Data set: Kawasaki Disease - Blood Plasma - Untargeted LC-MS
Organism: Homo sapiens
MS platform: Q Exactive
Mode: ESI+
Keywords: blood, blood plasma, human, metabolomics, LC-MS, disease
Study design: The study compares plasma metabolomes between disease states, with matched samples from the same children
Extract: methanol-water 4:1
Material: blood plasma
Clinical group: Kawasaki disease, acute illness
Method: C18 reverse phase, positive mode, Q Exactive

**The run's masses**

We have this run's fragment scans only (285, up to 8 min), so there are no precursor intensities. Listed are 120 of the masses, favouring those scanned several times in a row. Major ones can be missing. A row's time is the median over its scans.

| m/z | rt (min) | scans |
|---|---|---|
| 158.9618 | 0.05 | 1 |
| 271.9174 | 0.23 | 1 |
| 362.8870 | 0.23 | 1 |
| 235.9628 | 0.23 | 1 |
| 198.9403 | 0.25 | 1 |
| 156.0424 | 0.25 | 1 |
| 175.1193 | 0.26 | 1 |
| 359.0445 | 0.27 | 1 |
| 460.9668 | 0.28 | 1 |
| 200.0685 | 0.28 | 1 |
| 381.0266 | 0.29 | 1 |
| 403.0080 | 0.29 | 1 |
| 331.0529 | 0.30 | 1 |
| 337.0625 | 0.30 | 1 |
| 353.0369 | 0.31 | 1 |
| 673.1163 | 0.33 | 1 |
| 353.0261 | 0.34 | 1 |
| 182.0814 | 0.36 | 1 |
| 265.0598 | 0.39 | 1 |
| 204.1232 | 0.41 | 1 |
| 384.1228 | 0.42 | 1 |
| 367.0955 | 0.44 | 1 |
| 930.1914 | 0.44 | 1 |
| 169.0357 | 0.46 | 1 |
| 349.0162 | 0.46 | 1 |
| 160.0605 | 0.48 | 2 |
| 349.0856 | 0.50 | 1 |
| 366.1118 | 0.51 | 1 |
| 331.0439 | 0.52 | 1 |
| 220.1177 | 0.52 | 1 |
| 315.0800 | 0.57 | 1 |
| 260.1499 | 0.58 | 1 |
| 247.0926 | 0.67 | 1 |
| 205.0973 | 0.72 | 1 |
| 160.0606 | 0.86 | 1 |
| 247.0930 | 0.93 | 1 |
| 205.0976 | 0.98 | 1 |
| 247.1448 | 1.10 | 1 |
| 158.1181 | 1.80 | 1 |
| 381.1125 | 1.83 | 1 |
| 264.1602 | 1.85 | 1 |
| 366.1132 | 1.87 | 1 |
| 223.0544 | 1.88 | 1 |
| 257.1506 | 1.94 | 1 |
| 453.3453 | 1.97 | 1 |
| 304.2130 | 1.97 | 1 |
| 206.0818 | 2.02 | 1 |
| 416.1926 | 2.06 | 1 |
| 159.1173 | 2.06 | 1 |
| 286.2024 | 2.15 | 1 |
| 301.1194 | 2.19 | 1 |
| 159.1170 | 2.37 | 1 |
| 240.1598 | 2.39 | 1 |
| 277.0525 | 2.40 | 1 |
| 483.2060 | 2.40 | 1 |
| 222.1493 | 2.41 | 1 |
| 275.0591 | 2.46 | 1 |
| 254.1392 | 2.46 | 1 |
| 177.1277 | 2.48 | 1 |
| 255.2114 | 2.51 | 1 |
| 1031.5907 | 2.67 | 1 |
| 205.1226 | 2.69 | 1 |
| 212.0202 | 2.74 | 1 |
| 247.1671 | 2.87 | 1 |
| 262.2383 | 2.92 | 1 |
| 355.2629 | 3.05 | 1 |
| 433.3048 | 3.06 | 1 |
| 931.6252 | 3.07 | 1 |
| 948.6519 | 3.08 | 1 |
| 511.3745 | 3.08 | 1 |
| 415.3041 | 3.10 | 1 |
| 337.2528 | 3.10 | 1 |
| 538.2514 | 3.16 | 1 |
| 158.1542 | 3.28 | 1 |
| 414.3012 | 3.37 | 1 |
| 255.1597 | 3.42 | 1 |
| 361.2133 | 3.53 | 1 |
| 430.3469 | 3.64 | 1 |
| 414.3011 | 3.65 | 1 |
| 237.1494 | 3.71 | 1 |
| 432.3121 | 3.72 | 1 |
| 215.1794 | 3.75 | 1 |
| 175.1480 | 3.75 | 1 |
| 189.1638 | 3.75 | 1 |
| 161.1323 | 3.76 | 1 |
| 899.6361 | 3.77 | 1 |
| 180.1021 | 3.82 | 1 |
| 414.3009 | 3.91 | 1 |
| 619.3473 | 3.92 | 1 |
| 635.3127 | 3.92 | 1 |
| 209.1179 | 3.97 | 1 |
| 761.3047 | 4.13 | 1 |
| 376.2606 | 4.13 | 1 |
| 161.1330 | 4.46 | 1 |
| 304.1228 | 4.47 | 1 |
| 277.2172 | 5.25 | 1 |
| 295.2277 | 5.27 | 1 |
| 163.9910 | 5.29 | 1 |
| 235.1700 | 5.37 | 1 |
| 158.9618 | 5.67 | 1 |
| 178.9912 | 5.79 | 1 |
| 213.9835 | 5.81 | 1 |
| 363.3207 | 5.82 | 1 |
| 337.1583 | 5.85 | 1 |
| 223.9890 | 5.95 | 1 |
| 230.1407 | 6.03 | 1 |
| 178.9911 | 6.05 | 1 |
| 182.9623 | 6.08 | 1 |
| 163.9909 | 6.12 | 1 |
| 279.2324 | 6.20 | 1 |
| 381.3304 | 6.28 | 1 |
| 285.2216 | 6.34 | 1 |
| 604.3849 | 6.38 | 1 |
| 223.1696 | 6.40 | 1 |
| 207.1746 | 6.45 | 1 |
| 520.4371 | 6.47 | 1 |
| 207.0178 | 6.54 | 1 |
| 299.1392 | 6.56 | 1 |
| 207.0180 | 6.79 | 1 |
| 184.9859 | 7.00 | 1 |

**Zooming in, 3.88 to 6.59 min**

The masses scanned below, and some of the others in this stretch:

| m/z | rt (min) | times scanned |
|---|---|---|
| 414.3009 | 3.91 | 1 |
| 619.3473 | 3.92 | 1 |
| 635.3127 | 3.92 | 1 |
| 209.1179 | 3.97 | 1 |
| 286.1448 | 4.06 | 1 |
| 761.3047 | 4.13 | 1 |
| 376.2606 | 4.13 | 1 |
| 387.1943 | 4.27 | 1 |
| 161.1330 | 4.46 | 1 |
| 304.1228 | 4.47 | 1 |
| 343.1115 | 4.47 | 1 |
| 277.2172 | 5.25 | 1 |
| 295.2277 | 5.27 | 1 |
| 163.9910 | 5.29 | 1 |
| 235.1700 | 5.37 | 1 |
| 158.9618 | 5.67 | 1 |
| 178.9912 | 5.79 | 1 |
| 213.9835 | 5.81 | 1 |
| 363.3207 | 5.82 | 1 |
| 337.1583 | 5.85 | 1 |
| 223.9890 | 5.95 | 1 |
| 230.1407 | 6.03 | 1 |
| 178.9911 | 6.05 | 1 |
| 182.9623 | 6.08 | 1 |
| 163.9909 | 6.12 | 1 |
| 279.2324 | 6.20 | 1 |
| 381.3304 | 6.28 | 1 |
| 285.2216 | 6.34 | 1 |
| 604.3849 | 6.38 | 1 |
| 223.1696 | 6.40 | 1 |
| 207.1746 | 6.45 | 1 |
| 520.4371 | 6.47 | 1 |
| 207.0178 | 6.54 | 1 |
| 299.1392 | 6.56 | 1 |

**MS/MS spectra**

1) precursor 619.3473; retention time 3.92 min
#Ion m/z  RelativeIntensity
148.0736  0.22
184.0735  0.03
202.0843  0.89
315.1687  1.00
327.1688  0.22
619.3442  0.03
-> Likely Stercobilinogen, CCC1C(=O)NC(Cc2[nH]c(Cc3[nH]c(CC4NC(=O)C(C)C4CC)c(C)c3CCC(=O)O)c(CCC(=O)O)c2C)C1C (C33H48N4O6, [M+Na]+). Confidence 0.77.
Peaks:
m/z 148.0736 C7H11NNaO+
m/z 202.0843 C10H13NNaO2+
m/z 619.3442 C33H48N4NaO6+ (precursor)
Structure candidates for C33H48N4O6 [M+Na]+, most likely first:
Stercobilinogen, CCC1C(=O)NC(Cc2[nH]c(Cc3[nH]c(CC4NC(=O)C(C)C4CC)c(C)c3CCC(=O)O)c(CCC(=O)O)c2C)C1C, p=0.77
not listed, p=0.23

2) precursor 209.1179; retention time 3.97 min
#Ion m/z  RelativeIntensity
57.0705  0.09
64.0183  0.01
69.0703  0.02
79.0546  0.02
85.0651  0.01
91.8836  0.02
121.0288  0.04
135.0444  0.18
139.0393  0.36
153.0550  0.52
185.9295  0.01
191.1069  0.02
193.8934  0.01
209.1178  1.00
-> Ion formula C12H17O3+; adduct and structure open. Confidence 1.00.
Peaks:
m/z 57.0705 C4H9+
m/z 121.0288 C7H5O2+
m/z 135.0444 C8H7O2+
m/z 139.0393 C7H7O3+
m/z 153.0550 C8H9O3+
m/z 191.1069 C12H15O2+
m/z 209.1178 C12H17O3+ (precursor)

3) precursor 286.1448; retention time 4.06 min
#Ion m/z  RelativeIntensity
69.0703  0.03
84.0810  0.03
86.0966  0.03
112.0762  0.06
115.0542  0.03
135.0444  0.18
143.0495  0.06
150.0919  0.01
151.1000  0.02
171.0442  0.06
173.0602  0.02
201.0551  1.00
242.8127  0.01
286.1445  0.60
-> Level 2: Piperine | C17H19NO3 | [M+H]+ | O=C(C=CC=Cc1ccc2c(c1)OCO2)N1CCCCC1. Class: Alkaloids and derivatives.
Peaks:
m/z 84.0810 C5H10N+ tetrahydropyridinium (piperidine type)
m/z 86.0966 C5H12N+ (piece *N1CCCCC1)
m/z 112.0762 C6H10NO+ (piece *C(=O)N1CCCCC1)
m/z 115.0542 C9H7+
m/z 135.0444 C8H7O2+
m/z 143.0495 C10H7O+
m/z 150.0919 C9H12NO+
m/z 171.0442 C11H7O2+
m/z 173.0602 C11H9O2+ (piece *C=CC=Cc1ccc2c(c1)OCO2)
m/z 201.0551 C12H9O3+ (piece *C(=O)C=CC=Cc1ccc2c(c1)OCO2)
m/z 286.1445 C17H20NO3+ (precursor)

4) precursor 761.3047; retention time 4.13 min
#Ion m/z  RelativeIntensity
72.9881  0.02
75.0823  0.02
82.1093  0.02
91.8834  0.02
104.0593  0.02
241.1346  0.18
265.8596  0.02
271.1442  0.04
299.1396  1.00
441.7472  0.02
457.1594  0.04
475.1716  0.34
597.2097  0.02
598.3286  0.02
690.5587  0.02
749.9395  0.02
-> C39H45N4O12+; most likely C39H44N4O12 as [M+H]+. No structure assigned. Confidence 0.71.
Peaks:
m/z 241.1346 C15H17N2O+
m/z 299.1396 C17H19N2O3+
m/z 475.1716 C23H27N2O9+
Structure candidates for C39H44N4O12 [M+H]+, most likely first:
Bilirubin glucuronide, C=CC1=C(C)C(=Cc2[nH]c(Cc3[nH]c(C=C4NC(=O)C(C)=C4C=C)c(C)c3CCC(=O)O)c(CCC(=O)OC3OC(C(=O)O)C(O)C(O)C3O)c2C)NC1=O, p=0.27
mono(glucosyluronic acid)bilirubin, C=CC1=C(C)C(=Cc2[nH]c(Cc3[nH]c(C=C4NC(=O)C(C)=C4C=C)c(C)c3CCC(=O)OC3OC(C(=O)O)C(O)C(O)C3O)c(CCC(=O)O)c2C)NC1=O, p=0.24
C=CC1=C(C)C(=Cc2[nH]c(Cc3[nH]c(C=C4NC(=O)C(C)=C4C=C)c(C)c3CCC(=O)OC3C(O)C(O)OC(C(=O)O)C3O)c(CCC(=O)O)c2C)NC1=O, p=0.06
C=CC1=C(C)C(=Cc2[nH]c(Cc3[nH]c(C=C4NC(=O)C(C)=C4C=C)c(C)c3CCC(=O)O)c(CCC(=O)OC3C(O)C(O)OC(C(=O)O)C3O)c2C)NC1=O, p=0.06
C=CC1=C(C)C(=Cc2[nH]c(Cc3[nH]c(C=C4NC(=O)C(C)=C4C=C)c(C)c3CCC(=O)O)c(CCC(=O)OC3C(O)OC(C(=O)O)C(O)C3O)c2C)NC1=O, p=0.04
not listed, p=0.33

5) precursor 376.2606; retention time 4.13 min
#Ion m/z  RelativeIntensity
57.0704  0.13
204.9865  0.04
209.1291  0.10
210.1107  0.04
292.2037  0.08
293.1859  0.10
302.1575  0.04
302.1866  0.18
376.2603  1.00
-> Likely CC(C)(C)C(=O)Nc1cc(NC(=O)C(C)(C)C)cc(NC(=O)C(C)(C)C)c1 (C21H33N3O3, [M+H]+). Confidence 0.74.
Peaks:
m/z 57.0704 C4H9+ (piece *C(C)(C)C)
m/z 209.1291 C11H17N2O2+
m/z 292.2037 C16H26N3O2+ (piece *Nc1cc(NC(=O)C(C)(C)C)cc(NC(=O)C(C)(C)C)c1)
m/z 293.1859 C16H25N2O3+
m/z 302.1866 C17H24N3O2+
m/z 376.2603 C21H34N3O3+ (precursor)
Structure candidates for C21H33N3O3 [M+H]+, most likely first:
CC(C)(C)C(=O)Nc1cc(NC(=O)C(C)(C)C)cc(NC(=O)C(C)(C)C)c1, p=0.74
not listed, p=0.26

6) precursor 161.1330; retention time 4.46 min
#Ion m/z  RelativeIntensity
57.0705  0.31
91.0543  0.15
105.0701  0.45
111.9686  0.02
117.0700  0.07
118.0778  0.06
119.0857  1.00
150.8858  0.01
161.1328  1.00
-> Ion formula C12H17+; adduct and structure open. Confidence 1.00. Class: Benzene and substituted derivatives.
Peaks:
m/z 57.0705 C4H9+
m/z 91.0543 C7H7+
m/z 105.0701 C8H9+
m/z 117.0700 C9H9+
m/z 119.0857 C9H11+
m/z 161.1328 C12H17+ (precursor)

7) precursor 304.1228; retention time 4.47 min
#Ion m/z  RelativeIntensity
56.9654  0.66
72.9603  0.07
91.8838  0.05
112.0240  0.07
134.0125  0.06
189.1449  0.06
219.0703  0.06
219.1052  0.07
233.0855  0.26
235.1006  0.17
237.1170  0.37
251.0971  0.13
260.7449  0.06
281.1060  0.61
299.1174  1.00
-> Probably not a sample metabolite as such: calcium adduct ion, CaC15H22NO3+. Confidence 0.71.

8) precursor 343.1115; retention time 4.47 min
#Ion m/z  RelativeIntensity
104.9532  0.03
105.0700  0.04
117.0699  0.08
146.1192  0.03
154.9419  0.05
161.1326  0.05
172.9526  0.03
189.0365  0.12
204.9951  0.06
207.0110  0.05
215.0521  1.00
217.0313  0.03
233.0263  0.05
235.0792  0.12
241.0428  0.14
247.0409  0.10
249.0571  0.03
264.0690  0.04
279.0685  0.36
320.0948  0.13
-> By mass alone: 161.1326 C12H17+, 117.0699 C9H9+. No formula scored well. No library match.

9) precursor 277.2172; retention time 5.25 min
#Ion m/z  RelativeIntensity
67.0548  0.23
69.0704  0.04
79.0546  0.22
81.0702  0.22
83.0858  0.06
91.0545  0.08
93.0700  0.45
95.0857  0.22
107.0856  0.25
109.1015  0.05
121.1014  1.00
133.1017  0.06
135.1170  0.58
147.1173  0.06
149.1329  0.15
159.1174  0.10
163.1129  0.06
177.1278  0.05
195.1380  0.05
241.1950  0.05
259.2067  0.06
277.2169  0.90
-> Ion formula C18H29O2+; adduct and structure open. Confidence 1.00. Class: Fatty Acyls.
Peaks:
m/z 67.0548 C5H7+
m/z 69.0704 C5H9+
m/z 79.0546 C6H7+
m/z 81.0702 C6H9+
m/z 83.0858 C6H11+
m/z 91.0545 C7H7+
m/z 93.0700 C7H9+
m/z 95.0857 C7H11+
m/z 107.0856 C8H11+
m/z 109.1015 C8H13+
m/z 121.1014 C9H13+
m/z 133.1017 C10H13+
m/z 135.1170 C10H15+
m/z 147.1173 C11H15+
m/z 149.1329 C11H17+
m/z 159.1174 C12H15+
m/z 163.1129 C11H15O+
m/z 177.1278 C12H17O+
m/z 195.1380 C12H19O2+
m/z 241.1950 C18H25+
m/z 259.2067 C18H27O+
m/z 277.2169 C18H29O2+ (precursor)

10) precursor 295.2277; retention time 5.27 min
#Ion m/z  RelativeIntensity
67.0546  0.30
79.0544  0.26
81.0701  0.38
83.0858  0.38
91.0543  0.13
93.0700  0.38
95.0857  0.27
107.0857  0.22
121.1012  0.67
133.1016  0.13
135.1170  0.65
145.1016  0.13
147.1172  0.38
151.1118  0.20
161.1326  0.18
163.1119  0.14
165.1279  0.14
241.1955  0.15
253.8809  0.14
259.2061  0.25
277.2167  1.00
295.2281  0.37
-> Ion formula C18H31O3+; adduct and structure open. Confidence 1.00.
Peaks:
m/z 67.0546 C5H7+
m/z 79.0544 C6H7+
m/z 81.0701 C6H9+
m/z 83.0858 C6H11+
m/z 91.0543 C7H7+
m/z 93.0700 C7H9+
m/z 95.0857 C7H11+
m/z 107.0857 C8H11+
m/z 121.1012 C9H13+
m/z 133.1016 C10H13+
m/z 135.1170 C10H15+
m/z 145.1016 C11H13+
m/z 147.1172 C11H15+
m/z 151.1118 C10H15O+
m/z 161.1326 C12H17+
m/z 163.1119 C11H15O+
m/z 165.1279 C11H17O+
m/z 241.1955 C18H25+
m/z 259.2061 C18H27O+
m/z 277.2167 C18H29O2+
m/z 295.2281 C18H31O3+ (precursor)

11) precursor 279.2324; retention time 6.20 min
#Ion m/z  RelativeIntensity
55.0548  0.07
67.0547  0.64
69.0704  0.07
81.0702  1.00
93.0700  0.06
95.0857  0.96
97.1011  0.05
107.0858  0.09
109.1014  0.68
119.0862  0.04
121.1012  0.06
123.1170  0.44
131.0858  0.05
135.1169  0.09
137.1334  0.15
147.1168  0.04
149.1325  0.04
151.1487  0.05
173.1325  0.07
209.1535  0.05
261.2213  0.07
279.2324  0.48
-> Ion formula C18H31O2+; adduct and structure open. Confidence 1.00. Class: Fatty Acyls.
Peaks:
m/z 55.0548 C4H7+
m/z 67.0547 C5H7+
m/z 69.0704 C5H9+
m/z 81.0702 C6H9+
m/z 93.0700 C7H9+
m/z 95.0857 C7H11+
m/z 97.1011 C7H13+
m/z 107.0858 C8H11+
m/z 109.1014 C8H13+
m/z 119.0862 C9H11+
m/z 121.1012 C9H13+
m/z 123.1170 C9H15+
m/z 131.0858 C10H11+
m/z 135.1169 C10H15+
m/z 137.1334 C10H17+
m/z 147.1168 C11H15+
m/z 151.1487 C11H19+
m/z 209.1535 C13H21O2+
m/z 261.2213 C18H29O+
m/z 279.2324 C18H31O2+ (precursor)

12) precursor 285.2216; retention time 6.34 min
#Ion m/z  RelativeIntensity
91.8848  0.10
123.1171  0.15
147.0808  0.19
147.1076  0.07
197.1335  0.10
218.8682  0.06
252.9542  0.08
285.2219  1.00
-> Best ion formula, uncertain: C20H29O+. Confidence 0.88.
Peaks:
m/z 123.1171 C9H15+
m/z 147.0808 C10H11O+
m/z 197.1335 C15H17+
m/z 285.2219 C20H29O+ (precursor)
Structure candidates, most likely first:
CC(C)c1cc2c(cc1O)C1(C)CCCC(C)(CO)C1CC2 as [M+H-H2O]+, p=0.16
7-Dehydroabietanone, CC(C)c1ccc2c(c1)C(=O)CC1C(C)(C)CCCC21C as [M+H]+, p=0.06
CC(C1CC1)C1CCC2(C)c3cc(O)ccc3CC1C2C as [M+H]+, p=0.05
not listed, p=0.73

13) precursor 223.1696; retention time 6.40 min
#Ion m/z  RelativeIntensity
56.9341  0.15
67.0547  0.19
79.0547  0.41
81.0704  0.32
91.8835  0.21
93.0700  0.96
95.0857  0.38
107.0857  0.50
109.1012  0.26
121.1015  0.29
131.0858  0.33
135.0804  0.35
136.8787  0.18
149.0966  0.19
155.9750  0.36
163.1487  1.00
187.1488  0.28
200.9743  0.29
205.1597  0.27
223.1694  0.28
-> Ion formula C14H23O2+; adduct and structure open. Confidence 1.00.
Peaks:
m/z 67.0547 C5H7+
m/z 79.0547 C6H7+
m/z 81.0704 C6H9+
m/z 93.0700 C7H9+
m/z 95.0857 C7H11+
m/z 107.0857 C8H11+
m/z 109.1012 C8H13+
m/z 121.1015 C9H13+
m/z 135.0804 C9H11O+
m/z 149.0966 C10H13O+
m/z 163.1487 C12H19+
m/z 187.1488 C14H19+
m/z 205.1597 C14H21O+
m/z 223.1694 C14H23O2+ (precursor)

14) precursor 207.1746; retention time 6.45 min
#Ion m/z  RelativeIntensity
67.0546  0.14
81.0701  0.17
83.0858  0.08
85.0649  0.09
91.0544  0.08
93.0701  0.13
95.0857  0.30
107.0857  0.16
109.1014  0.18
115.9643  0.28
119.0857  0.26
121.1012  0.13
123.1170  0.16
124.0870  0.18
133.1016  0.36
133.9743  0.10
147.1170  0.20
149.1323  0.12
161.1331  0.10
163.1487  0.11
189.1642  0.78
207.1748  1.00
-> Ion formula C14H23O+; adduct and structure open. Confidence 1.00.
Peaks:
m/z 67.0546 C5H7+
m/z 81.0701 C6H9+
m/z 83.0858 C6H11+
m/z 85.0649 C5H9O+
m/z 91.0544 C7H7+
m/z 93.0701 C7H9+
m/z 95.0857 C7H11+
m/z 107.0857 C8H11+
m/z 109.1014 C8H13+
m/z 119.0857 C9H11+
m/z 121.1012 C9H13+
m/z 123.1170 C9H15+
m/z 133.1016 C10H13+
m/z 147.1170 C11H15+
m/z 149.1323 C11H17+
m/z 161.1331 C12H17+
m/z 163.1487 C12H19+
m/z 189.1642 C14H21+
m/z 207.1748 C14H23O+ (precursor)

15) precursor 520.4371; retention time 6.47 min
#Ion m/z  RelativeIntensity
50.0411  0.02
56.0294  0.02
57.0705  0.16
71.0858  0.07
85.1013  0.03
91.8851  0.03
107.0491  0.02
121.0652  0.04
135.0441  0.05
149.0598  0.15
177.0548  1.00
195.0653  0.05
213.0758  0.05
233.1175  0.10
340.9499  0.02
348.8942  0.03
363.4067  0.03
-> C32H58NO4+; most likely C32H54O4 as [M+NH4]+. No structure assigned. Confidence 0.97.
Peaks:
m/z 57.0705 C4H9+
m/z 71.0858 C5H11+
m/z 135.0441 C8H7O2+
m/z 149.0598 C9H9O2+
m/z 177.0548 C10H9O3+
m/z 195.0653 C10H11O4+
m/z 233.1175 C14H17O3+

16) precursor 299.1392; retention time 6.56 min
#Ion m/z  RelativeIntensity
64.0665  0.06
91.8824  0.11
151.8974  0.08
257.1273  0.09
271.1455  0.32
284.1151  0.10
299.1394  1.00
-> Best ion formula, uncertain: C17H19N2O3+. Confidence 0.57.
Peaks:
m/z 257.1273 C15H17N2O2+
m/z 271.1455 C16H19N2O2+
m/z 284.1151 C16H16N2O3+•
m/z 299.1394 C17H19N2O3+ (precursor)

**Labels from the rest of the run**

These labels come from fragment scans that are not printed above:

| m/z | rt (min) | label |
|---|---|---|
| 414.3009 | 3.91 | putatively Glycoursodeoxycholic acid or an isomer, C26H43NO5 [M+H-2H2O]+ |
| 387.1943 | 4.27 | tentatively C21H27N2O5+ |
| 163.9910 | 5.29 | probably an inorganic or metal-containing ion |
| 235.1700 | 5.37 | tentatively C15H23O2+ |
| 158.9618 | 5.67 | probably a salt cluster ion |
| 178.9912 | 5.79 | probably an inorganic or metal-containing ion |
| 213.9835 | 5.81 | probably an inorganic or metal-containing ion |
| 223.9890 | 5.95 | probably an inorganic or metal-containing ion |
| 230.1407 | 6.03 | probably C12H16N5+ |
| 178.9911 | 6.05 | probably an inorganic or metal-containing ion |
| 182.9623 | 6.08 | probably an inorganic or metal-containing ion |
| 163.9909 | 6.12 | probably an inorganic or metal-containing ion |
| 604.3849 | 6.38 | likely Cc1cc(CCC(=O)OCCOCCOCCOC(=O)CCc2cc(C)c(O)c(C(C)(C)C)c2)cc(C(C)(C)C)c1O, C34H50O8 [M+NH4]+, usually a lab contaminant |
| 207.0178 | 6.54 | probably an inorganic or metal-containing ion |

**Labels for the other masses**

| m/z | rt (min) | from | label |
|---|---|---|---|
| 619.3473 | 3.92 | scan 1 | likely Stercobilinogen, C33H48N4O6 [M+Na]+ |
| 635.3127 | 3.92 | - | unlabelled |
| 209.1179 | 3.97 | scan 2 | C12H17O3+ |
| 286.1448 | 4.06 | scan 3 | putatively Piperine, C17H19NO3 [M+H]+ |
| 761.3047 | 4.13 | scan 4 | probably C39H44N4O12 [M+H]+ |
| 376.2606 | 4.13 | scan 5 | likely CC(C)(C)C(=O)Nc1cc(NC(=O)C(C)(C)C)cc(NC(=O)C(C)(C)C)c1, C21H33N3O3 [M+H]+, usually a lab contaminant |
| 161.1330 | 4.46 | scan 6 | C12H17+ |
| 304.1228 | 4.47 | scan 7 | probably a calcium adduct ion |
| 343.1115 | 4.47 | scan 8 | unlabelled |
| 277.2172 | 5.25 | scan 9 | C18H29O2+ |
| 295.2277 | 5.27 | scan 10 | C18H31O3+ |
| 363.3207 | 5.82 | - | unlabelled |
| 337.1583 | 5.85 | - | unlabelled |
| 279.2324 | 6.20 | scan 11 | C18H31O2+ |
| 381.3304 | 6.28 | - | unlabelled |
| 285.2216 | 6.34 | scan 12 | tentatively C20H29O+ |
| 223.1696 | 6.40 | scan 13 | C14H23O2+ |
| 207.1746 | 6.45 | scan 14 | C14H23O+ |
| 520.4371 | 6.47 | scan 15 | probably C32H54O4 [M+NH4]+ |
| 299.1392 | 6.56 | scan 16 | tentatively C17H19N2O3+ |